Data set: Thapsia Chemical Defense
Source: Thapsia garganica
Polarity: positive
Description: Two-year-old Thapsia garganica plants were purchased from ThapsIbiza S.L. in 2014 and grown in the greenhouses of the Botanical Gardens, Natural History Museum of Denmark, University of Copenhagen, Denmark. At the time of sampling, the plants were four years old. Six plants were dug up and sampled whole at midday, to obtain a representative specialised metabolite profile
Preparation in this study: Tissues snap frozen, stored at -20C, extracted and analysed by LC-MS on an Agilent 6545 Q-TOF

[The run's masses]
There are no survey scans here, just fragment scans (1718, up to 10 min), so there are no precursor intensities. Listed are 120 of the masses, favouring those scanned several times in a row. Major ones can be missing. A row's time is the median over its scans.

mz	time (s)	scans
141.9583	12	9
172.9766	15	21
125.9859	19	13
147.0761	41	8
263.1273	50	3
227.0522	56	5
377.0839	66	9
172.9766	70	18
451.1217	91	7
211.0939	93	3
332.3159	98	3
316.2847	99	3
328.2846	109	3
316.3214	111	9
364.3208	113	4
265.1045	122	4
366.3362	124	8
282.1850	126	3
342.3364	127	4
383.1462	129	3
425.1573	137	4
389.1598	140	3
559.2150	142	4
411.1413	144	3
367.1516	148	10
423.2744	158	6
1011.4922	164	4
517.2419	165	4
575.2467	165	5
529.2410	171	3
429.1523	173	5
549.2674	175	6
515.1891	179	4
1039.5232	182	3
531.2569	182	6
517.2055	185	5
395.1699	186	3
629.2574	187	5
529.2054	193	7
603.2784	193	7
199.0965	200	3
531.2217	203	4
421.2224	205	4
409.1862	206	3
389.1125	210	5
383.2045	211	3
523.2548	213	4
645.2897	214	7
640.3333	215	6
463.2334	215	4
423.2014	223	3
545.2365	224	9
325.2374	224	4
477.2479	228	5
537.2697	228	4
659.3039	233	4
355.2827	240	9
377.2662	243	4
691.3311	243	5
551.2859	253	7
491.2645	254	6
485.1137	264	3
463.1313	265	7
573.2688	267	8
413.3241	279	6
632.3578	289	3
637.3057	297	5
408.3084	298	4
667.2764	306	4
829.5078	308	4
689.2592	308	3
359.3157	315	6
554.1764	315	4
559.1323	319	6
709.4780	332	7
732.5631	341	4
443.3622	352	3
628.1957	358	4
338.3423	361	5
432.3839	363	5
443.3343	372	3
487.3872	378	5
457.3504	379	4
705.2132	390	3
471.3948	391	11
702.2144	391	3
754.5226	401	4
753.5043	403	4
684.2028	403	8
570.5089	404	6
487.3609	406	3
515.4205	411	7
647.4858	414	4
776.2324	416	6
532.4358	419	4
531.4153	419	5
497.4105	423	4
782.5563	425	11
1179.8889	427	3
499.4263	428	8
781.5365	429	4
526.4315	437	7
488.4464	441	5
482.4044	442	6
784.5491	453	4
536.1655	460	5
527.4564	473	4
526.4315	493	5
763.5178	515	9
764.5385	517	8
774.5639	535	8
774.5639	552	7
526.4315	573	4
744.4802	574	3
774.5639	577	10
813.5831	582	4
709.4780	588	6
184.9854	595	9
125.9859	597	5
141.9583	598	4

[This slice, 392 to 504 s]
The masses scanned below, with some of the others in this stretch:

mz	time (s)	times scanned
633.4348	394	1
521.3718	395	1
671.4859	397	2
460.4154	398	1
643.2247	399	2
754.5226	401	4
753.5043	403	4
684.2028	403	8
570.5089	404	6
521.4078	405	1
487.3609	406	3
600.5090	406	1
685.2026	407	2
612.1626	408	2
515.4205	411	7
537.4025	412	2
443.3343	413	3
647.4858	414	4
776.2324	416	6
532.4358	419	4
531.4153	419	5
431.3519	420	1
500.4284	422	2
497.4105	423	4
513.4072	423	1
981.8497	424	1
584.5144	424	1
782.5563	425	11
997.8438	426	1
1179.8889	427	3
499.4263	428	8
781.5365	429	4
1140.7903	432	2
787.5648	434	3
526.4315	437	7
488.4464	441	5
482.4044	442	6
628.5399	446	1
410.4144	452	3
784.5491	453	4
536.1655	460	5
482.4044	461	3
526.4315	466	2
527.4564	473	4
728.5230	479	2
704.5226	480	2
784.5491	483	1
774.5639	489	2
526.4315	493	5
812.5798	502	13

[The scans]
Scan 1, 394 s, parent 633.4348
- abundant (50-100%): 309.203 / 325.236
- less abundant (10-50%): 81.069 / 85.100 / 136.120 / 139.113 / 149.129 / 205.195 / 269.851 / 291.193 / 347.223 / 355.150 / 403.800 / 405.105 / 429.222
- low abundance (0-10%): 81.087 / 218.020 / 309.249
Best ion formula, uncertain: C35H62NaO8+. This ion alone may not settle the call. Estimated probability 0.65.
Peaks:
- 81.069 = C6H9+
- 85.100 = C6H13+
- 205.195 = C15H25+
- 347.223 = C21H31O4+

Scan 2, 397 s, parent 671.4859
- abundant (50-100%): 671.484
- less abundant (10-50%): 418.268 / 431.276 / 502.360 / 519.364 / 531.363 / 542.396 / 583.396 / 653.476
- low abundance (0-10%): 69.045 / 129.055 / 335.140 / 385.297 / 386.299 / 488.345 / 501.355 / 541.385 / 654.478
Best ion formula, uncertain: C39H68NaO7+. Estimated probability 0.58.
Peaks:
- 129.055 = C6H9O3+
- 502.360 = C29H51NaO5+•
- 541.385 = C32H54NaO5+ (loss of C7H14O2)
- 542.396 = C32H55NaO5+•
- 583.396 = C34H56NaO6+ (loss of C5H12O)
- 653.476 = C39H66NaO6+ (loss of H2O)
- 671.484 = C39H68NaO7+ precursor

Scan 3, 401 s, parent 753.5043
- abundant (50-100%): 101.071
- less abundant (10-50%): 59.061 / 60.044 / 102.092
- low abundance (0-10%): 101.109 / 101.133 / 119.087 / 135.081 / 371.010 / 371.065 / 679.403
Small ions: 102.092 C5H12NO+, 101.071 C4H9N2O+, 60.044 C2H6NO+, 59.061 C2H7N2+.

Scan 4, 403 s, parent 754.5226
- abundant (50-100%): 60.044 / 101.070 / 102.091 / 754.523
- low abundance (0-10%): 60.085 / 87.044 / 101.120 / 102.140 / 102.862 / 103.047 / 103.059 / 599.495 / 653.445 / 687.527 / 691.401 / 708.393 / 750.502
Small ions: 101.070 C4H9N2O+, 87.044 C4H7O2+, 60.044 C2H6NO+.

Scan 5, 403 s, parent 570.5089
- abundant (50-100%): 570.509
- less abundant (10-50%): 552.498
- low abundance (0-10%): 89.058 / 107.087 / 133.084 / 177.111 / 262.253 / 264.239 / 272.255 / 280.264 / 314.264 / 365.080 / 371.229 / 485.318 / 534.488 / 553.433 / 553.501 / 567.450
Tentatively the lipid Cer 34:1;O4 (C34H67NO5, [M+H]+). Estimated probability 0.62.
Peaks:
- 280.264 = C18H34NO+
- 534.488 = C34H64NO3+ (loss of 2 H2O)
- 552.498 = C34H66NO4+ (loss of H2O)
- 570.509 = C34H68NO5+ precursor

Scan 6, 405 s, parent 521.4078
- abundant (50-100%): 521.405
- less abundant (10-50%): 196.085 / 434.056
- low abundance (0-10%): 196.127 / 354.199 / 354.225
Likely N-behenoyl-5-hydroxytryptamide, CCCCCCCCCCCCCCCCCCCCCC(=O)NCCc1c[nH]c2ccc(O)cc12 or a close isomer (C32H54N2O2, [M+Na]+). Estimated probability 0.71. Likely class: Indoles and derivatives. This ion alone may not settle the call.
Peaks:
- 196.085 = C12H13NaO+•
- 521.405 = C32H54N2NaO2+ precursor

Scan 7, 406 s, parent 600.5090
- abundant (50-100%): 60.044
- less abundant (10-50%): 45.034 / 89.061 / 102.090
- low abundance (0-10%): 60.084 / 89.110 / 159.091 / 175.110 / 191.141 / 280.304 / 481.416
Small ions: 159.091 C10H11N2+, 60.044 C2H6NO+, 45.034 C2H5O+.

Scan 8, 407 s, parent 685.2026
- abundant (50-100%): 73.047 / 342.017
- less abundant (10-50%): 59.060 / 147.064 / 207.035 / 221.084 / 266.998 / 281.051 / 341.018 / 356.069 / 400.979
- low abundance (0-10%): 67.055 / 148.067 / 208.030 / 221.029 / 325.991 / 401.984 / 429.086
Likely siloxane background ion. Estimated probability 0.95.

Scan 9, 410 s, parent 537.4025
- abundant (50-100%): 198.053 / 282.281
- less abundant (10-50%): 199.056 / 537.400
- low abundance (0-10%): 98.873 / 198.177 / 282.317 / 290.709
Best ion formula, uncertain: C27H58N2O6P+. This scan alone may not settle the call. Estimated probability 0.79.
Peaks:
- 198.053 = C5H13NO5P+
- 537.400 = C27H58N2O6P+ precursor

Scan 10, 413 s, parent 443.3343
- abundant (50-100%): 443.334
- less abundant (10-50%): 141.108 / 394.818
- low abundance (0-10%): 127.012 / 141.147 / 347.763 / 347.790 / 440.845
Best ion formula, uncertain: C23H48NaO6+. This scan alone may not settle the call.

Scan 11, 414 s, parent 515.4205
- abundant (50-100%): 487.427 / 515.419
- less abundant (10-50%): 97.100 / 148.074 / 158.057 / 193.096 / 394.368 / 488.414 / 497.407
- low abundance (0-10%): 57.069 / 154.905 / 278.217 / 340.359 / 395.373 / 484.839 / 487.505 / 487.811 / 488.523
Likely formula C32H54N2O3 ([M+H]+, ion C32H55N2O3+). Estimated probability 0.94.
Peaks:
- 57.069 = C4H9+
- 97.100 = C7H13+
- 193.096 = C10H13N2O2+
- 340.359 = C22H46NO+ (loss of C10H9NO2)
- 394.368 = C25H48NO2+ (loss of C7H7NO)
- 487.427 = C31H55N2O2+ (loss of CO)
- 497.407 = C32H53N2O2+ (loss of H2O)
- 515.419 = C32H55N2O3+ precursor
Chance of each structure for C32H54N2O3 [M+H]+:
- CCCCCCCCCCCCCCCCCCCCCC(=O)NCCc1c[nH]c2ccc(O)c(O)c12 (in silico) 0.15
- CCCCCCCCCCCCCCCCCCCCCC(=O)NCCc1c[nH]c2cc(O)c(O)cc12 (in silico) 0.05
- not listed 0.80

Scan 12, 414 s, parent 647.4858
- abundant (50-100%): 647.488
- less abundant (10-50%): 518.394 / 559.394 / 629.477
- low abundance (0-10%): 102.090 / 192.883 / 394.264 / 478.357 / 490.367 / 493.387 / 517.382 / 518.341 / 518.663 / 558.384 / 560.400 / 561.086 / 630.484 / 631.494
Likely formula C37H68O7 ([M+Na]+, ion C37H68NaO7+). This ion alone may not settle the call. Estimated probability 0.76.
Peaks:
- 517.382 = C30H54NaO5+ (loss of C7H14O2)
- 559.394 = C32H56NaO6+ (loss of C5H12O)
- 560.400 = C32H57NaO6+•
- 629.477 = C37H66NaO6+ (loss of H2O)
- 630.484 = C37H67NaO6+•
- 647.488 = C37H68NaO7+ precursor

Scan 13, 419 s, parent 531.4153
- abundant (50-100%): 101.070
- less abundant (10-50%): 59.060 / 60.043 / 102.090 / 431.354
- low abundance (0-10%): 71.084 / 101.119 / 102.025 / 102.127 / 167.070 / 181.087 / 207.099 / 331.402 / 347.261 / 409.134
Small ions: 101.070 C4H9N2O+, 60.043 C2H6NO+, 59.060 C2H7N2+.

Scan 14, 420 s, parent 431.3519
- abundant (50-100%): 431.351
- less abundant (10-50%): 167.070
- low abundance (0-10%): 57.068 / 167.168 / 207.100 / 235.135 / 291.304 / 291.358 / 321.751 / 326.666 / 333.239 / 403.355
Best ion formula, uncertain: C28H47O3+. Estimated probability 0.75.
Peaks:
- 167.070 = C9H11O3+
- 207.100 = C12H15O3+
- 291.304 = C21H39+ (loss of C7H8O3)
- 333.239 = C21H33O3+ (loss of C7H14)
- 403.355 = C27H47O2+ (loss of CO)
- 431.351 = C28H47O3+ precursor

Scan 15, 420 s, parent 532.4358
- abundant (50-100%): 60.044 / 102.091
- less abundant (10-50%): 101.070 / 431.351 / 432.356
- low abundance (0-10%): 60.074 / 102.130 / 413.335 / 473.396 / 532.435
Small ions: 101.070 C4H9N2O+, 60.044 C2H6NO+.

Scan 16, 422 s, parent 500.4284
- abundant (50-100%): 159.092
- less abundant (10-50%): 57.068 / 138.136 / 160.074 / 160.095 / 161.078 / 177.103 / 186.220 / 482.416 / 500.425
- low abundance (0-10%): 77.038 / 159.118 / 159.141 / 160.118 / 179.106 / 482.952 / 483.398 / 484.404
[M+H]+ of C32H54N2O2; a weak lead is N-behenoyl-5-hydroxytryptamide, CCCCCCCCCCCCCCCCCCCCCC(=O)NCCc1c[nH]c2ccc(O)cc12 or something close to it. What was isolated is the M+1 isotope of that ion. Estimated probability 0.55.

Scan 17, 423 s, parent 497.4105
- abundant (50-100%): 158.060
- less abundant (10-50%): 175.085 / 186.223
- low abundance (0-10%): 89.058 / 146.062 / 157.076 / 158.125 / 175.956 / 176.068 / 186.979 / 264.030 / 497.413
The ion is C32H53N2O2+. Estimated probability 0.98.
Peaks:
- 157.076 = C10H9N2+
- 158.060 = C10H8NO+
- 175.085 = C10H11N2O+
- 497.413 = C32H53N2O2+ precursor

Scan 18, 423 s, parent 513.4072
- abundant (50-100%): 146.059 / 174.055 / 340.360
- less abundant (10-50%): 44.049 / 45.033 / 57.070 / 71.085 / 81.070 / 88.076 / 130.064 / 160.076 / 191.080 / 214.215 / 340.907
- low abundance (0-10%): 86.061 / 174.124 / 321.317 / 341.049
Likely formula C32H52N2O3 ([M+H]+, ion C32H53N2O3+). This scan alone may not settle the call. Estimated probability 0.76.
Peaks:
- 44.049 = C2H6N+
- 45.033 = C2H5O+
- 57.070 = C4H9+
- 71.085 = C5H11+
- 81.070 = C6H9+
- 86.061 = C4H8NO+
- 88.076 = C4H10NO+
- 130.064 = C9H8N+
- 146.059 = C9H8NO+
- 160.076 = C10H10NO+
- 174.055 = C10H8NO2+
- 191.080 = C10H11N2O2+
- 214.215 = C13H28NO+

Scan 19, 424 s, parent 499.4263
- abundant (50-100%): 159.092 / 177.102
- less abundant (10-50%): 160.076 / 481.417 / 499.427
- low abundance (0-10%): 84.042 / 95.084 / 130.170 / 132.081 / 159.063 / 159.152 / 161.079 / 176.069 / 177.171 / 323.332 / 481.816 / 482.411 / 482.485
[M+H]+ of C32H54N2O2. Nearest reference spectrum N-behenoyl-5-hydroxytryptamide, CCCCCCCCCCCCCCCCCCCCCC(=O)NCCc1c[nH]c2ccc(O)cc12; the fit is partial, so an isomer is as likely. Branching and double-bond position are not determined by this spectrum. Class: Indoles and derivatives.
Peaks:
- 95.084 = C7H11+
- 132.081 = C9H10N+
- 159.092 = C10H11N2+
- 160.076 = C10H10NO+
- 177.102 = C10H13N2O+
- 481.417 = C32H53N2O+ (loss of H2O)
- 499.427 = C32H55N2O2+ precursor

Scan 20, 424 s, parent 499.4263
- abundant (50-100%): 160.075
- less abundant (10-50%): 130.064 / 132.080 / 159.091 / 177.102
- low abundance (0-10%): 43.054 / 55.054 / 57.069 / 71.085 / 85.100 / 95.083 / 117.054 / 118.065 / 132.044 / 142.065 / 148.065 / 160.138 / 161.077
The ion is C32H55N2O2+. Estimated probability 0.98. Likely class: Indoles and derivatives.
Peaks:
- 43.054 = C3H7+
- 55.054 = C4H7+
- 57.069 = C4H9+
- 71.085 = C5H11+
- 85.100 = C6H13+
- 130.064 = C9H8N+
- 132.044 = C8H6NO+
- 132.080 = C9H10N+
- 159.091 = C10H11N2+
- 160.075 = C10H10NO+
- 177.102 = C10H13N2O+

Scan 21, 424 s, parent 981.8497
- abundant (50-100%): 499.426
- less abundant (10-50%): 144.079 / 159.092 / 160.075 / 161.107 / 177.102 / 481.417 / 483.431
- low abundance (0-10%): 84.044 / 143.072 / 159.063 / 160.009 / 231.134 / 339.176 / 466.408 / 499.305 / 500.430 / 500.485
Small ions: 161.107 C10H13N2+, 84.044 C4H6NO+.

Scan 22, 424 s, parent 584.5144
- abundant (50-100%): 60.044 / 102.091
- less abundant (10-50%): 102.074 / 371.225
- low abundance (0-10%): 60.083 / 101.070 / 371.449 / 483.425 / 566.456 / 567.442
Small ions: 101.070 C4H9N2O+, 60.044 C2H6NO+. Candidate ion formulas, none certain: C37H66N3O2+ 0.25.

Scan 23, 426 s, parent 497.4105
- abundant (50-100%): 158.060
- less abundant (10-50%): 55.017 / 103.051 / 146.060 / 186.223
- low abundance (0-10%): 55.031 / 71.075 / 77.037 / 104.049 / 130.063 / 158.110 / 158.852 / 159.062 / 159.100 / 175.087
The ion is C32H53N2O2+. Estimated probability 0.94.
Peaks:
- 55.017 = C3H3O+
- 104.049 = C7H6N+
- 146.060 = C9H8NO+
- 158.060 = C10H8NO+
- 175.087 = C10H11N2O+

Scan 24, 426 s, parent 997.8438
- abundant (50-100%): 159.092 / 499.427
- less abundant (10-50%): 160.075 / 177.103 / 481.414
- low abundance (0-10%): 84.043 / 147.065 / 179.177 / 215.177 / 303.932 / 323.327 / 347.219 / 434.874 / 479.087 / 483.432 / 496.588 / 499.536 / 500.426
Elutes with scan 19, and the two masses fit one molecule, C32H54N2O2, as [M+H]+ there and [2M+H]+ here. The ion is then C64H109N4O4+.
Peaks:
- 159.092 = C10H11N2+
- 160.075 = C10H10NO+
- 481.414 = C32H53N2O+
- 483.432 = C32H55N2O+
- 500.426 = C36H54N+

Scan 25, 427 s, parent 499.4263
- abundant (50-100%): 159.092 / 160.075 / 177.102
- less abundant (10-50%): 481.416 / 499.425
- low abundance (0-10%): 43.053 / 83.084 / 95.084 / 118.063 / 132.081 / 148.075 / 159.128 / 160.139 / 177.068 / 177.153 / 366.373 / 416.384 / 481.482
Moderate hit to N-behenoyl-5-hydroxytryptamide, CCCCCCCCCCCCCCCCCCCCCC(=O)NCCc1c[nH]c2ccc(O)cc12; C32H54N2O2 as [M+H]+. The formula is firmer than the structure. Chain, branch and double-bond positions are not determined. Class: Organoheterocyclic compounds / Indoles and derivatives.
Peaks:
- 95.084 = C7H11+
- 132.081 = C9H10N+
- 148.075 = C9H10NO+
- 159.092 = C10H11N2+
- 160.075 = C10H10NO+
- 177.102 = C10H13N2O+
- 481.416 = C32H53N2O+ (loss of H2O)
- 499.425 = C32H55N2O2+ precursor

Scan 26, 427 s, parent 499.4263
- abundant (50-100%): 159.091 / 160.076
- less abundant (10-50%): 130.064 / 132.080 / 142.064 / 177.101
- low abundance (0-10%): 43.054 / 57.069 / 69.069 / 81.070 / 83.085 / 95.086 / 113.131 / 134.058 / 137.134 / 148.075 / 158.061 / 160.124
The ion is C32H55N2O2+. Estimated probability 0.98. Likely class: Indoles and derivatives.
Peaks:
- 57.069 = C4H9+
- 69.069 = C5H9+
- 81.070 = C6H9+
- 83.085 = C6H11+
- 95.086 = C7H11+
- 113.131 = C8H17+
- 130.064 = C9H8N+
- 132.080 = C9H10N+
- 142.064 = C10H8N+
- 148.075 = C9H10NO+
- 159.091 = C10H11N2+
- 160.076 = C10H10NO+
- 177.101 = C10H13N2O+

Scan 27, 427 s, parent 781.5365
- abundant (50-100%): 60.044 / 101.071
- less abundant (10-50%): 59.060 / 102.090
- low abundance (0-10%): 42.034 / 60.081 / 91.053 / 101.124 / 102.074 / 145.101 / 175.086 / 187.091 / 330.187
Small ions: 101.071 C4H9N2O+, 60.044 C2H6NO+, 59.060 C2H7N2+.

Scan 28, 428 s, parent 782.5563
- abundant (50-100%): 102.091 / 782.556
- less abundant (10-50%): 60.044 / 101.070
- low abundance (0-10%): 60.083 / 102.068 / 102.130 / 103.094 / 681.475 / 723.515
Small ions: 101.070 C4H9N2O+, 60.044 C2H6NO+.

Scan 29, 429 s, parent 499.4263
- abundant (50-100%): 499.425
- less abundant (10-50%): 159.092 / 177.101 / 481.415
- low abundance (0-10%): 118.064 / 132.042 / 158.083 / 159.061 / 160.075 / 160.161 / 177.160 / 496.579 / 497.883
Level 3: C32H54N2O2 | [M+H]+ | N-behenoyl-5-hydroxytryptamide or isomer | CCCCCCCCCCCCCCCCCCCCCC(=O)NCCc1c[nH]c2ccc(O)cc12 Branching and double-bond position are not determined by this spectrum. Class: Indoles and derivatives.
Peaks:
- 118.064 = C8H8N+
- 159.092 = C10H11N2+
- 160.075 = C10H10NO+
- 177.101 = C10H13N2O+
- 481.415 = C32H53N2O+ (loss of H2O)
- 499.425 = C32H55N2O2+ precursor

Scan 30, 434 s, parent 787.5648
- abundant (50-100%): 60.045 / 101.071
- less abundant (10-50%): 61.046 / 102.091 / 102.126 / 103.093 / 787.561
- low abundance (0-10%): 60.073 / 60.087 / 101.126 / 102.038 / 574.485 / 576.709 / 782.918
Small ions: 102.126 C6H16N+, 101.071 C4H9N2O+, 60.045 C2H6NO+.

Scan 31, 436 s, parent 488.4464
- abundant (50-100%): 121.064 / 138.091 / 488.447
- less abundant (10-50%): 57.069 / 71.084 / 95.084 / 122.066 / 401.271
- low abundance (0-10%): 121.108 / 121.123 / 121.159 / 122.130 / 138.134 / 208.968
[M+H]+ of C32H57NO2; a weak lead is N-Tetracosanoyltyramine, CCCCCCCCCCCCCCCCCCCCCCCC(=O)NCCc1ccc(O)cc1 or something close to it. Estimated probability 0.60. Likely class: Phenols. This scan alone may not settle the call.
Peaks:
- 57.069 = C4H9+
- 121.064 = C8H9O+
- 138.091 = C8H12NO+
- 488.447 = C32H58NO2+ precursor

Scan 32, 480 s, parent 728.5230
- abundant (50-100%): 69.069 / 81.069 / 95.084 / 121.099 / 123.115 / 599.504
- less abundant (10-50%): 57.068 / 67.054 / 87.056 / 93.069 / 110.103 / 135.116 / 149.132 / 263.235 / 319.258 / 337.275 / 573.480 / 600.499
Best ion formula, uncertain: C40H75NO8P+. Estimated probability 0.75. Likely class: Glycerophospholipids.
Peaks:
- 67.054 = C5H7+
- 69.069 = C5H9+
- 81.069 = C6H9+
- 93.069 = C7H9+
- 135.116 = C10H15+
- 149.132 = C11H17+
- 263.235 = C18H31O+
- 599.504 = C39H67O4+
- 600.499 = C38H66NO4+

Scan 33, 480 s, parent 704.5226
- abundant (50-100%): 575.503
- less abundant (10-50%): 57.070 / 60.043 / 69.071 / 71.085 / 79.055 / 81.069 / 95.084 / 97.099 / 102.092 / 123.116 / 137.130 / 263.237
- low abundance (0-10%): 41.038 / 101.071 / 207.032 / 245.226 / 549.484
The ion is C38H75NO8P+. Estimated probability 0.98. Likely class: Glycerophospholipids.
Peaks:
- 41.038 = C3H5+
- 57.070 = C4H9+
- 60.043 = C2H6NO+
- 69.071 = C5H9+
- 71.085 = C5H11+
- 79.055 = C6H7+
- 81.069 = C6H9+
- 95.084 = C7H11+
- 102.092 = C5H12NO+
- 123.116 = C9H15+
- 245.226 = C18H29+
- 263.237 = C18H31O+
- 549.484 = C35H65O4+ (loss of C3H10NO4P)
- 575.503 = C37H67O4+

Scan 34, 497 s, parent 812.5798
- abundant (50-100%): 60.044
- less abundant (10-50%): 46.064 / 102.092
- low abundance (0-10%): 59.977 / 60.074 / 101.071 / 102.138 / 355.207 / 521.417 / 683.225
Small ions: 102.092 C5H12NO+, 60.044 C2H6NO+, 46.064 C2H8N+.

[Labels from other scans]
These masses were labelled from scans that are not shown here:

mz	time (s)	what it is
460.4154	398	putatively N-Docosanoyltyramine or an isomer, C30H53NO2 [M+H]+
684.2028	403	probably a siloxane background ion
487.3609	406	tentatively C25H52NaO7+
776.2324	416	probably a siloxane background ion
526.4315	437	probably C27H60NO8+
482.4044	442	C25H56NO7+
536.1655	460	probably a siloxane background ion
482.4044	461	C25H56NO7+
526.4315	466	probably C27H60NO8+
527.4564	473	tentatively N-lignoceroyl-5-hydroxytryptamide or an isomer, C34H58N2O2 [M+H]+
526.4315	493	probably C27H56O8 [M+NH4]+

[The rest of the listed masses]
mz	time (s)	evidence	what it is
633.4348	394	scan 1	tentatively C35H62NaO8+
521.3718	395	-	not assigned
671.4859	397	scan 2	tentatively C39H68NaO7+
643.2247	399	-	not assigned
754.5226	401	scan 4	not assigned
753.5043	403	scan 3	not assigned
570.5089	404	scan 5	tentatively Cer 34:1;O4, C34H67NO5 [M+H]+
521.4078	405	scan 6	likely N-behenoyl-5-hydroxytryptamide or an isomer, C32H54N2O2 [M+Na]+
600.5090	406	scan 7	not assigned
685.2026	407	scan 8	probably a siloxane background ion
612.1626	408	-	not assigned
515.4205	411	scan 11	probably C32H54N2O3 [M+H]+
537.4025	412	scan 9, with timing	tentatively C27H58N2O6P+, though it may just be [M+Na]+ of the molecule that gives 515.4205 (C32H54N2O3)
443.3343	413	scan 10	tentatively C23H48NaO6+
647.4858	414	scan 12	probably C37H68O7 [M+Na]+
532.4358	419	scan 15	not assigned
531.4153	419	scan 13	not assigned
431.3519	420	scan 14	tentatively C28H47O3+
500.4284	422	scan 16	perhaps an isotope peak of C32H55N2O2+
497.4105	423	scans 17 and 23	C32H53N2O2+
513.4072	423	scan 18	probably C32H52N2O3 [M+H]+
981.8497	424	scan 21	not assigned
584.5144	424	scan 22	not assigned
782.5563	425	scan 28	not assigned
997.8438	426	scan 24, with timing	probably [2M+H]+ of the molecule that gives 499.4263 (tentatively N-behenoyl-5-hydroxytryptamide or an isomer)
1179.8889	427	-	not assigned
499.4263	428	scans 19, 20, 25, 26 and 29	tentatively N-behenoyl-5-hydroxytryptamide or an isomer, C32H54N2O2 [M+H]+
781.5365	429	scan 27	not assigned
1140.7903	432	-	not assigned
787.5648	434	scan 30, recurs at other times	not assigned (perhaps background, or a peak's tail)
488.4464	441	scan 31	tentatively N-Tetracosanoyltyramine or an isomer, C32H57NO2 [M+H]+
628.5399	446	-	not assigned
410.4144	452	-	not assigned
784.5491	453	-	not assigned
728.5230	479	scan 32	tentatively C40H75NO8P+
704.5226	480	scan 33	C38H75NO8P+
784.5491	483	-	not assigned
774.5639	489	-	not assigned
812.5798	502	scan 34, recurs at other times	not assigned (perhaps background, or a peak's tail)

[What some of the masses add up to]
- At 428 s, 2 masses probably come from one molecule, tentatively N-behenoyl-5-hydroxytryptamide or an isomer (C32H54N2O2): 499.4263 [M+H]+ and 997.8438 [2M+H]+.